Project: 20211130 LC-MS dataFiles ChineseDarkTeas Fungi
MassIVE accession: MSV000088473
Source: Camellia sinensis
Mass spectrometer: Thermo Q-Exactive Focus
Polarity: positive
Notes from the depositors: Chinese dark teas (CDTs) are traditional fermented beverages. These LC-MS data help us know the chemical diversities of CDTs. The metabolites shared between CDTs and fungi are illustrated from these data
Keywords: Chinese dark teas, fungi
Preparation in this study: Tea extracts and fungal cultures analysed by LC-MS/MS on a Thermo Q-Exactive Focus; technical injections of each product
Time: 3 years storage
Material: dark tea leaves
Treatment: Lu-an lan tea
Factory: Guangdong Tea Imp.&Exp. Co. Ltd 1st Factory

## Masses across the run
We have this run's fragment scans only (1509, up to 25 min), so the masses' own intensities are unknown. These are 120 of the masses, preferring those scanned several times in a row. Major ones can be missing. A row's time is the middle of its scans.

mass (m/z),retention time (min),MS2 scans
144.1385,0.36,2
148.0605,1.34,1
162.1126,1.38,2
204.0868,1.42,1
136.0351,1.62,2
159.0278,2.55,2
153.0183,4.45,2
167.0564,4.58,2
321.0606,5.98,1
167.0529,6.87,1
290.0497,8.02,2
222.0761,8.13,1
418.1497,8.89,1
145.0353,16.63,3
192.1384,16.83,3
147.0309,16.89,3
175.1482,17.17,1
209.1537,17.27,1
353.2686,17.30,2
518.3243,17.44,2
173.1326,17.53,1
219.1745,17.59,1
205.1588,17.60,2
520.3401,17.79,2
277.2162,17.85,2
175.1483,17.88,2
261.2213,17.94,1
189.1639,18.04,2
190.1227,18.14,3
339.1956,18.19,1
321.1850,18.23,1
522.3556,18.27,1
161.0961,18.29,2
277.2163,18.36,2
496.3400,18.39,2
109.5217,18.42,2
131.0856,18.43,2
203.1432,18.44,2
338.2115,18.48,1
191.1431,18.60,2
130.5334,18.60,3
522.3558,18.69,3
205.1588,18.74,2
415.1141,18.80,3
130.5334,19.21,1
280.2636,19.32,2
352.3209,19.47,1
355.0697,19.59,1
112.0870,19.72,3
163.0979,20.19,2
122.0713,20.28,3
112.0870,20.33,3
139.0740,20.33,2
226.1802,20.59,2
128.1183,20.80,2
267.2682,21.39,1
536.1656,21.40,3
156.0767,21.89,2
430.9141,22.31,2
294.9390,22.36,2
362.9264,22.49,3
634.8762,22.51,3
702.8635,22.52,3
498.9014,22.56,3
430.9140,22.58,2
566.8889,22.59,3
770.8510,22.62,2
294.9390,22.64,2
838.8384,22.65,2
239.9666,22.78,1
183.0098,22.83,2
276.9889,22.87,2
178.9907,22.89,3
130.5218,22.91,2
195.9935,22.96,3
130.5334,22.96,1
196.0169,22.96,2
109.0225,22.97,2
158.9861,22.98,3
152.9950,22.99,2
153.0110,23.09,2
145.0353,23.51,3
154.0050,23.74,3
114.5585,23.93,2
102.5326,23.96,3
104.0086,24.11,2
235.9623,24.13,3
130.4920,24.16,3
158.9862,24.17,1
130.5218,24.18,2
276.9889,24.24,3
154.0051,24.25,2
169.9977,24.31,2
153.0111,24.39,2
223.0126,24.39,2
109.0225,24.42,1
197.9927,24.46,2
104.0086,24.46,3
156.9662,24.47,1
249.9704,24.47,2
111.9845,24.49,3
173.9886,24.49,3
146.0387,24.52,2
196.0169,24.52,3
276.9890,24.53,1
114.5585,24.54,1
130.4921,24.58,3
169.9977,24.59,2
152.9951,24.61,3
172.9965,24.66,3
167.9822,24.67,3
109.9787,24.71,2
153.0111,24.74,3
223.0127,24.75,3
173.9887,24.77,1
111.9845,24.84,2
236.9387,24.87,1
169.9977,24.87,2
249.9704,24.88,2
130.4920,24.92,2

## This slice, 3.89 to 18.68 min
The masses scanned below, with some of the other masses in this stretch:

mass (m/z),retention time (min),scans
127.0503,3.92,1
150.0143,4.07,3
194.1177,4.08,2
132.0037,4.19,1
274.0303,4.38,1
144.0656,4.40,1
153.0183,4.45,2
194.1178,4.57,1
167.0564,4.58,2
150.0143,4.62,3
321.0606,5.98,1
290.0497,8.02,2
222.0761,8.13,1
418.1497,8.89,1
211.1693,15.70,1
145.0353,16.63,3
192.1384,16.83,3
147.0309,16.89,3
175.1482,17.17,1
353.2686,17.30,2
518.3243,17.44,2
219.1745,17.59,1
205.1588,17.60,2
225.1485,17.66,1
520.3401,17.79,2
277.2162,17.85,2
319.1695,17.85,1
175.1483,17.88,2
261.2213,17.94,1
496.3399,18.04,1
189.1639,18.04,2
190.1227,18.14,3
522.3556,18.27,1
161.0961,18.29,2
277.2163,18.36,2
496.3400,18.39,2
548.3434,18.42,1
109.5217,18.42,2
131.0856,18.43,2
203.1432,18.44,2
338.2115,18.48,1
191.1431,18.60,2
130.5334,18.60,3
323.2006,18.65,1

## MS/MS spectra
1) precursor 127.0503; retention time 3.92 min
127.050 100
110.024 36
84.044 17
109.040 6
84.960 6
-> C5H7N2O2+; most likely C5H6N2O2 as [M+H]+. No structure assigned.
Chance of each structure for C5H6N2O2 [M+H]+:
Thymine, Cc1cnc(O)nc1O, p=21%
6-methyl-1H-pyrimidine-2,4-dione, Cc1cc(=O)[nH]c(=O)[nH]1, p=3%
not listed, p=76%
Peak assignments:
127.050: C5H7N2O2+ precursor
110.024: C5H4NO2+ (NH3 lost)
109.040: C5H5N2O+ (H2O lost)
84.044: C4H6NO+ (HNCO lost)

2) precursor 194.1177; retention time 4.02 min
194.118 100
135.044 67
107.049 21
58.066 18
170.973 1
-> C11H16NO2+; most likely C11H16NO2 as [M]+. No structure assigned.
Chance of each structure for C11H16NO2 [M]+:
(4-carboxyphenyl)methyl-trimethylazanium, C[N+](C)(C)Cc1ccc(C(=O)O)cc1, p=52%
(3-carboxyphenyl)methyl-trimethylazanium, C[N+](C)(C)Cc1cccc(C(=O)O)c1, p=6%
not listed, p=42%
Peak assignments:
194.118: C11H16NO2+ precursor
135.044: C8H7O2+ (C3H9N lost)
107.049: C7H7O+ (C4H9NO lost)
58.066: C3H8N+

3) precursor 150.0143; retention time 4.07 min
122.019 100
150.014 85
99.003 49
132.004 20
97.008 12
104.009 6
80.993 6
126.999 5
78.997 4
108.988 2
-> Neutral losses: H2O to 132.004, CO to 122.019.

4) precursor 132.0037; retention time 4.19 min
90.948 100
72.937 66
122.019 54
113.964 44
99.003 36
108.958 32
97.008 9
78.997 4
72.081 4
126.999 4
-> Likely inorganic or metal-containing ion. This scan alone may not settle the call.

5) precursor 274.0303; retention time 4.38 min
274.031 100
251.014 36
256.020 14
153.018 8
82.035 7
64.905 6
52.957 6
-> Probably not a sample metabolite as such: calcium adduct ion, CaC8H14N2O4S+. This scan alone may not settle the call.

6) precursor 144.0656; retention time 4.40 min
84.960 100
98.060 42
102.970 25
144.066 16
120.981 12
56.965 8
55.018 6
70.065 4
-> The ion is C6H10NO3+. Some main peaks are unassigned, so the spectrum may be mixed.

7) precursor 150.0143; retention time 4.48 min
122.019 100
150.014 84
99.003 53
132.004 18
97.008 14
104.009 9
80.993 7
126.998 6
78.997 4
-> Neutral losses: H2O to 132.004, CO to 122.019.

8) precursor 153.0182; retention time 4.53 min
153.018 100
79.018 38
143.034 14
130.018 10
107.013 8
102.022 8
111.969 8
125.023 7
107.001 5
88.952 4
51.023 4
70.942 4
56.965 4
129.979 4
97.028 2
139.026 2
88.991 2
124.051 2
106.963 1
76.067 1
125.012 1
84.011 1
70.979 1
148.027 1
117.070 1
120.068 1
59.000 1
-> Tentatively Gallic acid, O=C(O)c1cc(O)c(O)c(O)c1 (C7H6O5, [M+H-H2O]+).

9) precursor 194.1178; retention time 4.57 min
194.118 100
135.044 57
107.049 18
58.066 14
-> C11H16NO2+; most likely C11H16NO2 as [M]+. No structure assigned.
Chance of each structure for C11H16NO2 [M]+:
(4-carboxyphenyl)methyl-trimethylazanium, C[N+](C)(C)Cc1ccc(C(=O)O)cc1, p=52%
(3-carboxyphenyl)methyl-trimethylazanium, C[N+](C)(C)Cc1cccc(C(=O)O)c1, p=6%
not listed, p=42%
Peak assignments:
194.118: C11H16NO2+ precursor
135.044: C8H7O2+ (C3H9N lost)
107.049: C7H7O+ (C4H9NO lost)
58.066: C3H8N+

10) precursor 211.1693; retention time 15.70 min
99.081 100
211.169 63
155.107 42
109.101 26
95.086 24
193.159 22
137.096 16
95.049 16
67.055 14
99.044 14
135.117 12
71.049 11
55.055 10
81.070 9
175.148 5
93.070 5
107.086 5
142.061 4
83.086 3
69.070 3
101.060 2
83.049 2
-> The ion is C13H23O2+.
Peak assignments:
211.169: C13H23O2+ precursor
193.159: C13H21O+ (H2O lost)
175.148: C13H19+ (2 H2O lost)
155.107: C9H15O2+ (C4H8 lost)
137.096: C9H13O+ (C4H10O lost)
135.117: C10H15+ (C3H8O2 lost)
109.101: C8H13+
107.086: C8H11+
99.081: C6H11O+
99.044: C5H7O2+
95.086: C7H11+
95.049: C6H7O+
93.070: C7H9+
81.070: C6H9+
71.049: C4H7O+
67.055: C5H7+
55.055: C4H7+

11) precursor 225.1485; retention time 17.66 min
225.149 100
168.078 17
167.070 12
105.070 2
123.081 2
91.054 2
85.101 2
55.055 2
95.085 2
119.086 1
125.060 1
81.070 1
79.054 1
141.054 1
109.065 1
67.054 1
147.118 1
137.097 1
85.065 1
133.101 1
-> C13H21O3+; most likely C13H20O3 as [M+H]+. No structure assigned. Likely class: Pyrans.
Chance of each structure for C13H20O3 [M+H]+:
CCCCC(C)c1cc(OC)c(C)c(=O)o1 (in silico), p=7%
6-butan-2-yl-4-hydroxy-3-(2-methylpropyl)pyran-2-one, CCC(C)c1cc(O)c(CC(C)C)c(=O)o1, p=6%
CCCCC(C)c1oc(=O)c(C)c(O)c1C (in silico), p=4%
not listed, p=83%
Peak assignments:
225.149: C13H21O3+ precursor
168.078: C9H12O3+•
167.070: C9H11O3+ (C4H10 lost)
125.060: C7H9O2+
123.081: C8H11O+
119.086: C9H11+
105.070: C8H9+
95.085: C7H11+
91.054: C7H7+
85.101: C6H13+
81.070: C6H9+
55.055: C4H7+

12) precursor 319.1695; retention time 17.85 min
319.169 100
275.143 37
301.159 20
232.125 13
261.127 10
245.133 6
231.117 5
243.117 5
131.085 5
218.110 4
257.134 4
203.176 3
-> Ion formula probably C22H23O2+.
Peak assignments:
319.169: C22H23O2+ precursor
301.159: C22H21O+ (H2O lost)
275.143: C20H19O+ (C2H4O lost)
261.127: C19H17O+ (C3H6O lost)
245.133: C19H17+ (C3H6O2 lost)
243.117: C19H15+ (C3H8O2 lost)
232.125: C18H16+•
231.117: C18H15+ (C4H8O2 lost)
218.110: C17H14+•
131.085: C10H11+

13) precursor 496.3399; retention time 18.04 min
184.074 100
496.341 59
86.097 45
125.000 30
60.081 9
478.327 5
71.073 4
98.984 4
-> The ion is C24H51NO7P+. Likely class: Glycerophospholipids.
Peak assignments:
496.341: C24H51NO7P+ precursor
184.074: C5H15NO4P+
125.000: C2H6O4P+
98.984: H4O4P+
86.097: C5H12N+
60.081: C3H10N+

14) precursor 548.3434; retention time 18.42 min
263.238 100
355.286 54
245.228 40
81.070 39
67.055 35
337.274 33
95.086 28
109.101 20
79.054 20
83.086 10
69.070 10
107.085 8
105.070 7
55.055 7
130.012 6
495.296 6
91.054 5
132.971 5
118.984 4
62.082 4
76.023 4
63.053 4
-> C27H50NO10+; most likely C27H46O10 as [M+NH4]+. No structure assigned.
Chance of each structure for C27H46O10 [M+NH4]+:
CCCCCC=CCC=CCCCCCCCC(=O)OCC(O)COC1OC(C(=O)O)C(O)C(O)C1O, p=26%
not listed, p=74%
Peak assignments:
495.296: C27H43O8+ (2 H2O + NH3 lost)
355.286: C21H39O4+
337.274: C21H37O3+
263.238: C18H31O+
109.101: C8H13+
107.085: C8H11+
105.070: C8H9+
95.086: C7H11+
91.054: C7H7+
83.086: C6H11+
81.070: C6H9+
79.054: C6H7+
69.070: C5H9+
67.055: C5H7+
55.055: C4H7+

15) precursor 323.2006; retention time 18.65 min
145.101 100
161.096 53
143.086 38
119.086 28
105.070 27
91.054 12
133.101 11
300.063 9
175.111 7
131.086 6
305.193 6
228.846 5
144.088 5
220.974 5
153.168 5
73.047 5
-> The ion is C22H27O2+.
Peak assignments:
175.111: C12H15O+
161.096: C11H13O+
145.101: C11H13+
143.086: C11H11+
133.101: C10H13+
131.086: C10H11+
119.086: C9H11+
105.070: C8H9+
91.054: C7H7+

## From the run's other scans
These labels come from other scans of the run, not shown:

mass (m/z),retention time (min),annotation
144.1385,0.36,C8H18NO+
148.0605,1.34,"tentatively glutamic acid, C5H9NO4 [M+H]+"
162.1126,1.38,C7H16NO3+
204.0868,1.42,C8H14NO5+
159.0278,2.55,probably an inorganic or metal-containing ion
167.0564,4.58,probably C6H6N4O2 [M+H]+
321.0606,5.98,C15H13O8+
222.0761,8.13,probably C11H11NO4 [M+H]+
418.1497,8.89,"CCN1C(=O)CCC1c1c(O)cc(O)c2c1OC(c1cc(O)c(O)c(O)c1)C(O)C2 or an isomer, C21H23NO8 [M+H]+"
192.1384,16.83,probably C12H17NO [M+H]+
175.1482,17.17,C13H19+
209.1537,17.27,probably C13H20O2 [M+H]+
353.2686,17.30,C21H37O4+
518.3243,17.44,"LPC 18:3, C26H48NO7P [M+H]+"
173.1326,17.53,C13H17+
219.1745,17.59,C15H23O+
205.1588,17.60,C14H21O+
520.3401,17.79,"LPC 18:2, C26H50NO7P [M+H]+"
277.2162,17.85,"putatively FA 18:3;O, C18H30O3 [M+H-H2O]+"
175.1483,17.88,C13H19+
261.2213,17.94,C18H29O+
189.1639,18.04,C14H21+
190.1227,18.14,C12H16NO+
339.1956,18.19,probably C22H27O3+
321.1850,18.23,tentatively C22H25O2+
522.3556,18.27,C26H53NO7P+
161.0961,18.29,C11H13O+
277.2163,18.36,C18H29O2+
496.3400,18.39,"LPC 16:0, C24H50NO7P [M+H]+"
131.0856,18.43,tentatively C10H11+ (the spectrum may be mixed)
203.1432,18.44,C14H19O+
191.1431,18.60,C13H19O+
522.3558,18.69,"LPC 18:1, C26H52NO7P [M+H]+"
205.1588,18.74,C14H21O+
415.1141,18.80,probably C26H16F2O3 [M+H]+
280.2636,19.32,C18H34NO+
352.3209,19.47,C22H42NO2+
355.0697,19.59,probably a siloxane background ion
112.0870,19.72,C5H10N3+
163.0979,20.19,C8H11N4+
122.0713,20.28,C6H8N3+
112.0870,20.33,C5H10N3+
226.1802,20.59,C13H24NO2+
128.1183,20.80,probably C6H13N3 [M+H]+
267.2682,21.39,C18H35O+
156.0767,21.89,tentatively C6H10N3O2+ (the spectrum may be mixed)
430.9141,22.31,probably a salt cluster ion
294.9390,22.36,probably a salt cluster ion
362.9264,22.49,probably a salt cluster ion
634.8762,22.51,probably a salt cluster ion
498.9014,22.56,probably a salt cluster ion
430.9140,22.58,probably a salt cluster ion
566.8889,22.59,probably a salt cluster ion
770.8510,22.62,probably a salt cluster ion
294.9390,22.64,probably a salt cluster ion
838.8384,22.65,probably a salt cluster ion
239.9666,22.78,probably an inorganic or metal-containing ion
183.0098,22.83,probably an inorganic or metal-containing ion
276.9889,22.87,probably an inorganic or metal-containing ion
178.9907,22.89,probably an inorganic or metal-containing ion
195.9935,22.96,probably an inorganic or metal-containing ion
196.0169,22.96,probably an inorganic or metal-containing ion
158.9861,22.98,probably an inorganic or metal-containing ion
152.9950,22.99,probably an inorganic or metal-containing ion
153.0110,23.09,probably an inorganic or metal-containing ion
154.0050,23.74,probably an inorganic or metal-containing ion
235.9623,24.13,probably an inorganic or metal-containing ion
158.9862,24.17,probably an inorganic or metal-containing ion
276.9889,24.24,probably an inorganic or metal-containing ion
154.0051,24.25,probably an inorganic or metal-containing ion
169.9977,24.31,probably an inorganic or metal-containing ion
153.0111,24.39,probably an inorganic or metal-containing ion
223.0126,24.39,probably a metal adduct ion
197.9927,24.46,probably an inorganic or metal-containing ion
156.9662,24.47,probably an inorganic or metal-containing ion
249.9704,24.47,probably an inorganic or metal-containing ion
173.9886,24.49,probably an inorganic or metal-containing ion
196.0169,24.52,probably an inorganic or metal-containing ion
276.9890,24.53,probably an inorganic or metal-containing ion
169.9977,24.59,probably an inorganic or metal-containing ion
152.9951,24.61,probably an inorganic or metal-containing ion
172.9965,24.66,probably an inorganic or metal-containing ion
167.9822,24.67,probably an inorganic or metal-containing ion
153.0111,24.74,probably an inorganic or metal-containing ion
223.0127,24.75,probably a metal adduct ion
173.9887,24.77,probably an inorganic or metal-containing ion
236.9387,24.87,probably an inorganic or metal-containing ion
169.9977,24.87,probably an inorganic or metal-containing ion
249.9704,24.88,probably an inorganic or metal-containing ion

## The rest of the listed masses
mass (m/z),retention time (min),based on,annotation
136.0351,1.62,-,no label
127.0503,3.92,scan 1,probably C5H6N2O2 [M+H]+
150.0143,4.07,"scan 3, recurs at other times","no label (perhaps background, or a peak's tail)"
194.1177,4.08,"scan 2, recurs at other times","probably C11H16NO2 [M]+ (perhaps background, or a peak's tail)"
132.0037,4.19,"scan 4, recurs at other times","probably an inorganic or metal-containing ion (perhaps background, or a peak's tail)"
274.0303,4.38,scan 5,probably a calcium adduct ion
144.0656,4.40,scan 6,probably C6H10NO3+ (the spectrum may be mixed)
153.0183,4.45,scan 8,"tentatively Gallic acid, C7H6O5 [M+H-H2O]+"
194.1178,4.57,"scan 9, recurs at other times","probably C11H16NO2 [M]+ (perhaps background, or a peak's tail)"
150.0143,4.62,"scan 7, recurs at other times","no label (perhaps background, or a peak's tail)"
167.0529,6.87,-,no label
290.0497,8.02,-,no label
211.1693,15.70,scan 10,C13H23O2+
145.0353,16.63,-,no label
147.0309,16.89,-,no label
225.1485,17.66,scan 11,probably C13H20O3 [M+H]+
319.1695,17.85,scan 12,tentatively C22H23O2+
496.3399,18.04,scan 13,C24H51NO7P+
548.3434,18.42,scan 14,probably C27H46O10 [M+NH4]+
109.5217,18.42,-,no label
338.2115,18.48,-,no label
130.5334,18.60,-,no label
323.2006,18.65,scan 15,C22H27O2+
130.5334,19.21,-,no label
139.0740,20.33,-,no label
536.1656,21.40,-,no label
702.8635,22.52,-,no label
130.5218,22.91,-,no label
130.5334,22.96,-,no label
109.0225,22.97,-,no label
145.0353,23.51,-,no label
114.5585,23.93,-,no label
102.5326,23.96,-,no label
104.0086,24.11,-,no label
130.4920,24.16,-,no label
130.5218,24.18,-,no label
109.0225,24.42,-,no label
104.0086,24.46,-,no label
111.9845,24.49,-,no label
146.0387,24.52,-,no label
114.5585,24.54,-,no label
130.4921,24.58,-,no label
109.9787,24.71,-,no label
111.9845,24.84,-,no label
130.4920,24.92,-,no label